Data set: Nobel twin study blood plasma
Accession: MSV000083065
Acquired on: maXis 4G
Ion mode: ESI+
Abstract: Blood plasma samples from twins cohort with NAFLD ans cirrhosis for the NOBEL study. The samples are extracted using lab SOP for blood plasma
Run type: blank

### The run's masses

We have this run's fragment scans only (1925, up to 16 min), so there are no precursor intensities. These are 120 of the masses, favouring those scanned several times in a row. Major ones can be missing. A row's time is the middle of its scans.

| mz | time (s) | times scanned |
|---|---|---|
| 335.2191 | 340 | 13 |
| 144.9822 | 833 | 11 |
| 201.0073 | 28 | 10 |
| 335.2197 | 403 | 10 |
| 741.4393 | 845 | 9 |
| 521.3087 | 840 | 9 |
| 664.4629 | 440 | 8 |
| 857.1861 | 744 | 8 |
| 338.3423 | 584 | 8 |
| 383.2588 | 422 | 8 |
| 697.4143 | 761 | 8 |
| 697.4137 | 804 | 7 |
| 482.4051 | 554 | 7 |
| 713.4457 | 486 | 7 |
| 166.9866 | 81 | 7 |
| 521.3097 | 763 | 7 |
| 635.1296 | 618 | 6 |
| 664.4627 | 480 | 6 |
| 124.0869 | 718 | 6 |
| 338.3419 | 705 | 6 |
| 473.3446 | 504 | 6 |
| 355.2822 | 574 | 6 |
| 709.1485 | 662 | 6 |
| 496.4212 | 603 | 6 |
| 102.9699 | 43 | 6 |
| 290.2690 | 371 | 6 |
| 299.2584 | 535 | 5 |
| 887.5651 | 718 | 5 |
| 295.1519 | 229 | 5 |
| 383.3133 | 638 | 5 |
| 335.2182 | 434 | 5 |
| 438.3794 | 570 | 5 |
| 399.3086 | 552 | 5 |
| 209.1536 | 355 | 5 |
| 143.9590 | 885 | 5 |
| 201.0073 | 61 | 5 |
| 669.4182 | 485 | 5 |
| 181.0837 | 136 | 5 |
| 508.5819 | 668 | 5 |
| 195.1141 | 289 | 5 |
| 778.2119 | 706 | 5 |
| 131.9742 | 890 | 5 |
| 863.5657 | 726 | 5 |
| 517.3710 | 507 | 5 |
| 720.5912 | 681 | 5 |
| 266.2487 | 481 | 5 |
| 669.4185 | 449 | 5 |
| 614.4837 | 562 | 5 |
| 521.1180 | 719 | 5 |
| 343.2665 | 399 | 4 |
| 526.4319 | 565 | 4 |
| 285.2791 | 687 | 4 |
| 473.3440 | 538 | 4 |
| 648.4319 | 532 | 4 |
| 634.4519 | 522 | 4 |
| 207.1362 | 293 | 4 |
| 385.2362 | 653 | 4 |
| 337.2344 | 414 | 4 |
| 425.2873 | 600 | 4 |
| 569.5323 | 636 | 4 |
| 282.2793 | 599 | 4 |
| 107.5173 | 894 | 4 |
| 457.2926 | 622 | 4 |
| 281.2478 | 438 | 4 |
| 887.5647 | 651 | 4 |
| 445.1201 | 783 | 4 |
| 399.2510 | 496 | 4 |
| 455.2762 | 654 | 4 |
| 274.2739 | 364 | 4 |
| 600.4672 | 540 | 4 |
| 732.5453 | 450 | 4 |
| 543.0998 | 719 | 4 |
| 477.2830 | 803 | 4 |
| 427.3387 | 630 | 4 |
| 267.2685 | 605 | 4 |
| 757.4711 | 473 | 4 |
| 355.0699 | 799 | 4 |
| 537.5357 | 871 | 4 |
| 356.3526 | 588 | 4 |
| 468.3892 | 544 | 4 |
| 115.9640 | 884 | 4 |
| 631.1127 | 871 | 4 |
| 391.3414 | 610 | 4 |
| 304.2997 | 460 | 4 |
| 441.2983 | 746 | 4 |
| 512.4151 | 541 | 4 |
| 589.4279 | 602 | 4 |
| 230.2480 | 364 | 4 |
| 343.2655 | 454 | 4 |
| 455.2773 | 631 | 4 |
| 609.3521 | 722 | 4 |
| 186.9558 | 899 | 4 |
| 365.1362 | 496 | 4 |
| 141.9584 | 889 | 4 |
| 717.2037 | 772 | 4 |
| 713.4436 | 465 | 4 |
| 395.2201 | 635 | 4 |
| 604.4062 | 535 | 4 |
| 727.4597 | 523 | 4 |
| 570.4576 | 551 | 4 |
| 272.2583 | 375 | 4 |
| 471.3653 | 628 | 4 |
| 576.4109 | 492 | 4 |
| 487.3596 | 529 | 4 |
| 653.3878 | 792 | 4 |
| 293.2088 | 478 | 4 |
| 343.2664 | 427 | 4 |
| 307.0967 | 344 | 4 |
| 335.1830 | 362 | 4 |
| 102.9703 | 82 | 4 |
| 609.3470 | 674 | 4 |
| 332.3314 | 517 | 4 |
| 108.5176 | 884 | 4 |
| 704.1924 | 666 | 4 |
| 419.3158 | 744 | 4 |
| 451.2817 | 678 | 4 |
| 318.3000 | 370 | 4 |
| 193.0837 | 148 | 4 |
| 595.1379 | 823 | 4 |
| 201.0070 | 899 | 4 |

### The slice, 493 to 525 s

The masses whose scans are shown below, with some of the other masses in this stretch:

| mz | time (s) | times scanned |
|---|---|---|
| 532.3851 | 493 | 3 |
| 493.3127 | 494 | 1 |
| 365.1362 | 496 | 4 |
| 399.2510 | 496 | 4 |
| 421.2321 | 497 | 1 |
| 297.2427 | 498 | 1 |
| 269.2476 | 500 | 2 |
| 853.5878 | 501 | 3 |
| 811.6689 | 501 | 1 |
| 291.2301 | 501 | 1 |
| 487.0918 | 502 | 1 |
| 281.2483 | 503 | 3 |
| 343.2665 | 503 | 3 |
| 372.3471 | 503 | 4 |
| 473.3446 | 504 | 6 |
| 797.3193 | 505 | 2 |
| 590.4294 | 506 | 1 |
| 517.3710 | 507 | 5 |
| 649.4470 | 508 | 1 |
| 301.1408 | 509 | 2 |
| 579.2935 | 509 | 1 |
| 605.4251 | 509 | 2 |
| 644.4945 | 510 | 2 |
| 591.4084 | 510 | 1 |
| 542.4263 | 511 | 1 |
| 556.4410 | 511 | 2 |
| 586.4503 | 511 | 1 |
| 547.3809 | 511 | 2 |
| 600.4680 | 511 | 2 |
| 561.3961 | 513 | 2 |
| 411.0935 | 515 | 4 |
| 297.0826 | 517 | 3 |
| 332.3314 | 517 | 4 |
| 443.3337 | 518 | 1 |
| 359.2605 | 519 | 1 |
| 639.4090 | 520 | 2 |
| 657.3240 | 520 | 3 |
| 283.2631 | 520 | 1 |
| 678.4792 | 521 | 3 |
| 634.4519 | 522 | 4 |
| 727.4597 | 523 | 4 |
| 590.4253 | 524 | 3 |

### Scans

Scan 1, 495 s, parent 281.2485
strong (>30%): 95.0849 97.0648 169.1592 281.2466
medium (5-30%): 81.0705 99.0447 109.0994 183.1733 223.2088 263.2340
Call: Best ion formula, uncertain: C18H33O2+. Confidence 0.79.
Fragment ions:
281.2466 precursor
183.1733 C12H23O+
169.1592 C11H21O+
99.0447 C5H7O2+
97.0648 C6H9O+
95.0849 C7H11+
81.0705 C6H9+

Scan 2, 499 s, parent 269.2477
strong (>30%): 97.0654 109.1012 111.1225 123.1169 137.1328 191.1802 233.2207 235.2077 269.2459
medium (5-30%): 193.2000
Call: The ion is C17H33O2+.

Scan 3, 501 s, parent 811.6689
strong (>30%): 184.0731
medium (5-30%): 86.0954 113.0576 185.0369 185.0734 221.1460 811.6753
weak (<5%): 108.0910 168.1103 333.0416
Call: Level 3: SM 42:3;O2 | C47H91N2O6P | [M+H]+. Sum composition; the individual chains are not resolved.
Fragment ions:
811.6753 precursor
185.0369 C8H10O3P+
184.0731 C5H15NO4P+

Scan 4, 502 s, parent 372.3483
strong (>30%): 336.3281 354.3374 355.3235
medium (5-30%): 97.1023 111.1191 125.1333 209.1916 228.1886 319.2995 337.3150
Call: The ion is C22H46NO3+.

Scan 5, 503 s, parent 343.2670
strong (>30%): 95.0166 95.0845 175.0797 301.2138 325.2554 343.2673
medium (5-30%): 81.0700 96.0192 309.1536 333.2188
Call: Neutral losses: H2O to 325.2554. Low-mass fragments fit 81.0700 C6H9+.

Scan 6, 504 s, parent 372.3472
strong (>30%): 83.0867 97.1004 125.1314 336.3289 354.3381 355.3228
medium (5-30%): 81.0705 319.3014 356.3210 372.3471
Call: The ion is C22H46NO3+.

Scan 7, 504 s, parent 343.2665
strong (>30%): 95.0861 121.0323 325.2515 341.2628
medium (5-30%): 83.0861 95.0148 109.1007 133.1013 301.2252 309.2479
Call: Low-mass fragments fit 133.1013 C10H13+, 109.1007 C8H13+, 95.0861 C7H11+, 83.0861 C6H11+.

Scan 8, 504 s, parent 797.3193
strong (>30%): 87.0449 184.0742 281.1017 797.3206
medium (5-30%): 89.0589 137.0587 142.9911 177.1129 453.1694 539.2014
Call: Low-mass fragments fit 89.0589 C4H9O2+, 87.0449 C4H7O2+.

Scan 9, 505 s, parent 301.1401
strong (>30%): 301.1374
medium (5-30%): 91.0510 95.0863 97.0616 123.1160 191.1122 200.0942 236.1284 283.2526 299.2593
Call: Low-mass fragments fit 123.1160 C9H15+, 95.0863 C7H11+.

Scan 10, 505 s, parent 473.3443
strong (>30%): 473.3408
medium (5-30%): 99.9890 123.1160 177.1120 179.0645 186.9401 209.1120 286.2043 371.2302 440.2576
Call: Low-mass fragments fit 123.1160 C9H15+.

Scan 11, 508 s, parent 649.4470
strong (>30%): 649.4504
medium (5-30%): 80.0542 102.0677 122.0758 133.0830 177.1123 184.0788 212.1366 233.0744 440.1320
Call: Best ion formula, uncertain: C32H66NaO11+. Another ion of the same compound would help confirm this.

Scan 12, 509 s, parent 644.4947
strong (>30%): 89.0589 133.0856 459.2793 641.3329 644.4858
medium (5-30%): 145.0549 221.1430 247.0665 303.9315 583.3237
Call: Low-mass fragments fit 89.0589 C4H9O2+.

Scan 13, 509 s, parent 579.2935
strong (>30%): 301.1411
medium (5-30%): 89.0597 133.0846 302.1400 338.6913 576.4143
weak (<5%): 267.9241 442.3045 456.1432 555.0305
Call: Best ion formula, uncertain: C32H44NaO8+. Confidence 0.81.
Fragment ions:
301.1411 C16H22NaO4+

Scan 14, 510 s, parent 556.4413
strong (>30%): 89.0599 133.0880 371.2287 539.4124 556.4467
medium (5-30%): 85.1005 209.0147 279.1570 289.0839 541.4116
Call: Neutral losses: NH3 to 539.4124. Low-mass fragments fit 89.0599 C4H9O2+, 85.1005 C6H13+.

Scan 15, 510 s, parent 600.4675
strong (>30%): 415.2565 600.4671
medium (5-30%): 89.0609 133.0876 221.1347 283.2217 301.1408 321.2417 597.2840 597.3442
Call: Best ion formula, uncertain: C30H66NO10+.

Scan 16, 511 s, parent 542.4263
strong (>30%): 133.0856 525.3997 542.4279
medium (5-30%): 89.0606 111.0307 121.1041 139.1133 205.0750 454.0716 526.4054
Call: Neutral losses: NH3 to 525.3997. Low-mass fragments fit 89.0606 C4H9O2+.

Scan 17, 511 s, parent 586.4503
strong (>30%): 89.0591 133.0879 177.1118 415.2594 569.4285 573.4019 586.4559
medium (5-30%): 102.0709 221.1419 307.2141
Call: Low-mass fragments fit 89.0591 C4H9O2+.

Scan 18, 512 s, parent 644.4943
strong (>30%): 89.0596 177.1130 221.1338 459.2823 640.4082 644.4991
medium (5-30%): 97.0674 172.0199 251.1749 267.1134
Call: Low-mass fragments fit 89.0596 C4H9O2+.

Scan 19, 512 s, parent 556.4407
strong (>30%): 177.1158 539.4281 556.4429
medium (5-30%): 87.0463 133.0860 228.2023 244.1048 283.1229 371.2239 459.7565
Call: Best ion formula, uncertain: C28H62NO9+.

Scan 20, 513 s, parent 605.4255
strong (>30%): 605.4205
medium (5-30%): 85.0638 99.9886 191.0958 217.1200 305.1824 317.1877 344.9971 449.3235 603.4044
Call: The ion is C30H62NaO10+. Another ion of the same compound would help confirm this.

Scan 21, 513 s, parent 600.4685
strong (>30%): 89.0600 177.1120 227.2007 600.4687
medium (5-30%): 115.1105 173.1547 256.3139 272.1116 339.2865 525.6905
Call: [M+NH4]+ of C30H62O10; a weak lead is Polidocanol, CCCCCCCCCCCCOCCOCCOCCOCCOCCOCCOCCOCCOCCO or something close to it.

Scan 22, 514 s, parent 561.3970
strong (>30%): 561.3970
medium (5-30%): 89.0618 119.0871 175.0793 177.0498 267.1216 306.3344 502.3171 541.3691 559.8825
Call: Best ion formula, uncertain: C28H58NaO9+. Another ion of the same compound would help confirm this.

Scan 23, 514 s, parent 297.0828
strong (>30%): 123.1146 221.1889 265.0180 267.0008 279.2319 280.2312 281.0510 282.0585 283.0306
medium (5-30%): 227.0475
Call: Unknown.

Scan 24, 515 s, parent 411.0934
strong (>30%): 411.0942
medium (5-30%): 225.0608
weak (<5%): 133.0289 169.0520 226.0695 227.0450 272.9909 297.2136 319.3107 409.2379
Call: Best ion formula, uncertain: C20H15F3N2NaO3+. Another ion of the same compound would help confirm this.

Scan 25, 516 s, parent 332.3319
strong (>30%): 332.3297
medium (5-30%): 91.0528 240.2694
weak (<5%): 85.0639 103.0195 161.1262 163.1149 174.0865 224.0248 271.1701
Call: [M]+ of C23H42N; a weak lead is Benzyl-dimethyl-tetradecylammonium, CCCCCCCCCCCCCC[N+](C)(C)Cc1ccccc1 or something close to it.

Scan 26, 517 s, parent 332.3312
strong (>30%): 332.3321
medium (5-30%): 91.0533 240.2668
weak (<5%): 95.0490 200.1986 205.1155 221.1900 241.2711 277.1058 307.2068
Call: Best ion formula, uncertain: C23H42N+.

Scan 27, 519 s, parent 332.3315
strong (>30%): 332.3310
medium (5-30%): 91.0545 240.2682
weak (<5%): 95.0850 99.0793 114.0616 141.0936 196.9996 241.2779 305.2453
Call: [M]+ of C23H42N; a weak lead is Benzyl-dimethyl-tetradecylammonium, CCCCCCCCCCCCCC[N+](C)(C)Cc1ccccc1 or something close to it. Confidence 0.62. Class: Benzene and substituted derivatives.
Fragment ions:
332.3310 precursor
240.2682 C16H34N+
95.0850 C7H11+
91.0545 C7H7+

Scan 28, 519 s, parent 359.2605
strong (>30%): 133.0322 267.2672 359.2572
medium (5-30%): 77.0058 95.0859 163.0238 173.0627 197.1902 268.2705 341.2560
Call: Low-mass fragments fit 95.0859 C7H11+.

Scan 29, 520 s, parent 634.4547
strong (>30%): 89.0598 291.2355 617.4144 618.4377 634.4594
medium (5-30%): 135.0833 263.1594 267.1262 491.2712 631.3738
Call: Low-mass fragments fit 89.0598 C4H9O2+.

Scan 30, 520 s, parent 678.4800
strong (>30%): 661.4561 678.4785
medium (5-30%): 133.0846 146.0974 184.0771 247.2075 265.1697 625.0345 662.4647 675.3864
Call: No annotation.

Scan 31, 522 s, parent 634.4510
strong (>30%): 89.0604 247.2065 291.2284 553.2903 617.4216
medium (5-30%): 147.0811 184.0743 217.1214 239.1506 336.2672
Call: Best ion formula, uncertain: C33H64NO10+.

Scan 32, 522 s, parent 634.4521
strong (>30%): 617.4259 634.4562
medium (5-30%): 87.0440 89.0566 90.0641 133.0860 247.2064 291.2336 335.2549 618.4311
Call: Tentatively Nonoxynol-9, CCCCCCCCCc1ccc(OCCOCCOCCOCCOCCOCCOCCOCCOCCO)cc1 (C33H60O10, [M+NH4]+).

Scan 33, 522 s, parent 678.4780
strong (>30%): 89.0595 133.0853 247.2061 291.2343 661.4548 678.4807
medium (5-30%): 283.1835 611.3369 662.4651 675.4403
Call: Best ion formula, uncertain: C35H68NO11+. The call may need more than this one scan.

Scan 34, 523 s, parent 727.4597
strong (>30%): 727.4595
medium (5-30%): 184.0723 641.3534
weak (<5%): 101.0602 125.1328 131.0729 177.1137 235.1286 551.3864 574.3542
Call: Low-mass fragments fit 125.1328 C9H17+, 101.0602 C5H9O2+.

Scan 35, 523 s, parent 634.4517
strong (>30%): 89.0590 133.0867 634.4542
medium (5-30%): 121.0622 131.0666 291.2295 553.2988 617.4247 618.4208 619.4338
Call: The ion is C33H64NO10+. Confidence 1.00. Class: Phenol ethers.
Fragment ions:
634.4542 precursor
618.4208 C32H60NO10+
617.4247 C33H61O10+
133.0867 C6H13O3+
89.0590 C4H9O2+

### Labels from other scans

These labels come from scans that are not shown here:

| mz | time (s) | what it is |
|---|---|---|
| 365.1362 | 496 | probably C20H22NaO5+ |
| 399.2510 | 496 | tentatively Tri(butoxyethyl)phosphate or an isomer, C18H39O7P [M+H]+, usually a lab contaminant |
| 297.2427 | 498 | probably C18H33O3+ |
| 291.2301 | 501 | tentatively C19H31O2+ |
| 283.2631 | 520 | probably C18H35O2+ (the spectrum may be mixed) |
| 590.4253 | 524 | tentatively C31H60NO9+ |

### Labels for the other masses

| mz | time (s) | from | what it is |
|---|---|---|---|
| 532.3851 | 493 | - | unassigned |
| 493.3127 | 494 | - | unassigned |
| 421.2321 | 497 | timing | probably [M+Na]+ of the molecule that gives 399.2510 (tentatively Tri(butoxyethyl)phosphate or an isomer), usually a lab contaminant |
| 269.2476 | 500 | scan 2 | probably C17H33O2+ |
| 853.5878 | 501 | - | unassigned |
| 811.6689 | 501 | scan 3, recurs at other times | SM 42:3;O2, C47H91N2O6P [M+H]+ (perhaps background, or a peak's tail) |
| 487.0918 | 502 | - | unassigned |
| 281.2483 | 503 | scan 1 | tentatively C18H33O2+ |
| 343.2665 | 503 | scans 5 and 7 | unassigned |
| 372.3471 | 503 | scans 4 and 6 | probably C22H46NO3+ |
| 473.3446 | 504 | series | probably a PEG-type polymer or detergent, one of a series 44.026 Da apart in neutral mass |
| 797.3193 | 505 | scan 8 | unassigned |
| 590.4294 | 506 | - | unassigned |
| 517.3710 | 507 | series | probably a PEG-type polymer or detergent, one of a series 44.026 Da apart in neutral mass |
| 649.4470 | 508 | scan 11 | tentatively C32H66NaO11+ |
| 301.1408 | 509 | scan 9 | unassigned |
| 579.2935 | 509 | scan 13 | tentatively C32H44NaO8+ |
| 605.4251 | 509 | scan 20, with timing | probably [M+Na]+ of the molecule that gives 600.4680 (tentatively Polidocanol or an isomer), usually a lab contaminant |
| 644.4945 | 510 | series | probably a PEG-type polymer or detergent, one of a series 44.026 Da apart in neutral mass |
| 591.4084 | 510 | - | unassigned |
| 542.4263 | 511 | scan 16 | unassigned |
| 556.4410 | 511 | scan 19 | tentatively C28H62NO9+, in a PEG-type series, so probably a contaminant |
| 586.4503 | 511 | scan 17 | unassigned |
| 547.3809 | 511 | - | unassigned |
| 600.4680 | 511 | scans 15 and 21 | tentatively Polidocanol or an isomer, C30H62O10 [M+NH4]+, usually a lab contaminant |
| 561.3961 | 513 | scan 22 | tentatively C28H58NaO9+, in a PEG-type series, so probably a contaminant |
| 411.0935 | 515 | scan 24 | tentatively C20H15F3N2NaO3+ |
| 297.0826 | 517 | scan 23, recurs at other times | unassigned (perhaps background, or a peak's tail) |
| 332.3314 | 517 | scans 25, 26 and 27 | tentatively Benzyl-dimethyl-tetradecylammonium or an isomer, C23H42N [M]+, usually a lab contaminant |
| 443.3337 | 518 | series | probably a PEG-type polymer or detergent, one of a series 44.026 Da apart in neutral mass |
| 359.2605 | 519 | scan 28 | unassigned |
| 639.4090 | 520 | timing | probably [M+Na]+ of the molecule that gives 634.4519 (tentatively Nonoxynol-9), usually a lab contaminant |
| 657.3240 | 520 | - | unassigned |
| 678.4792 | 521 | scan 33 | tentatively C35H68NO11+ |
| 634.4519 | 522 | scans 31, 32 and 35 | tentatively Nonoxynol-9, C33H60O10 [M+NH4]+, usually a lab contaminant |
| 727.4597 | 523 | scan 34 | unassigned |

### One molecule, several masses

- At 496 s, 2 masses probably come from one molecule, tentatively Tri(butoxyethyl)phosphate or an isomer (C18H39O7P), usually a lab contaminant: 399.2510 [M+H]+ and 421.2321 [M+Na]+.
- At 511 s, 2 masses probably come from one molecule, tentatively Polidocanol or an isomer (C30H62O10), usually a lab contaminant: 600.4680 [M+NH4]+ and 605.4251 [M+Na]+.
- At 522 s, 2 masses probably come from one molecule, tentatively Nonoxynol-9 (C33H60O10), usually a lab contaminant: 634.4519 [M+NH4]+ and 639.4090 [M+Na]+.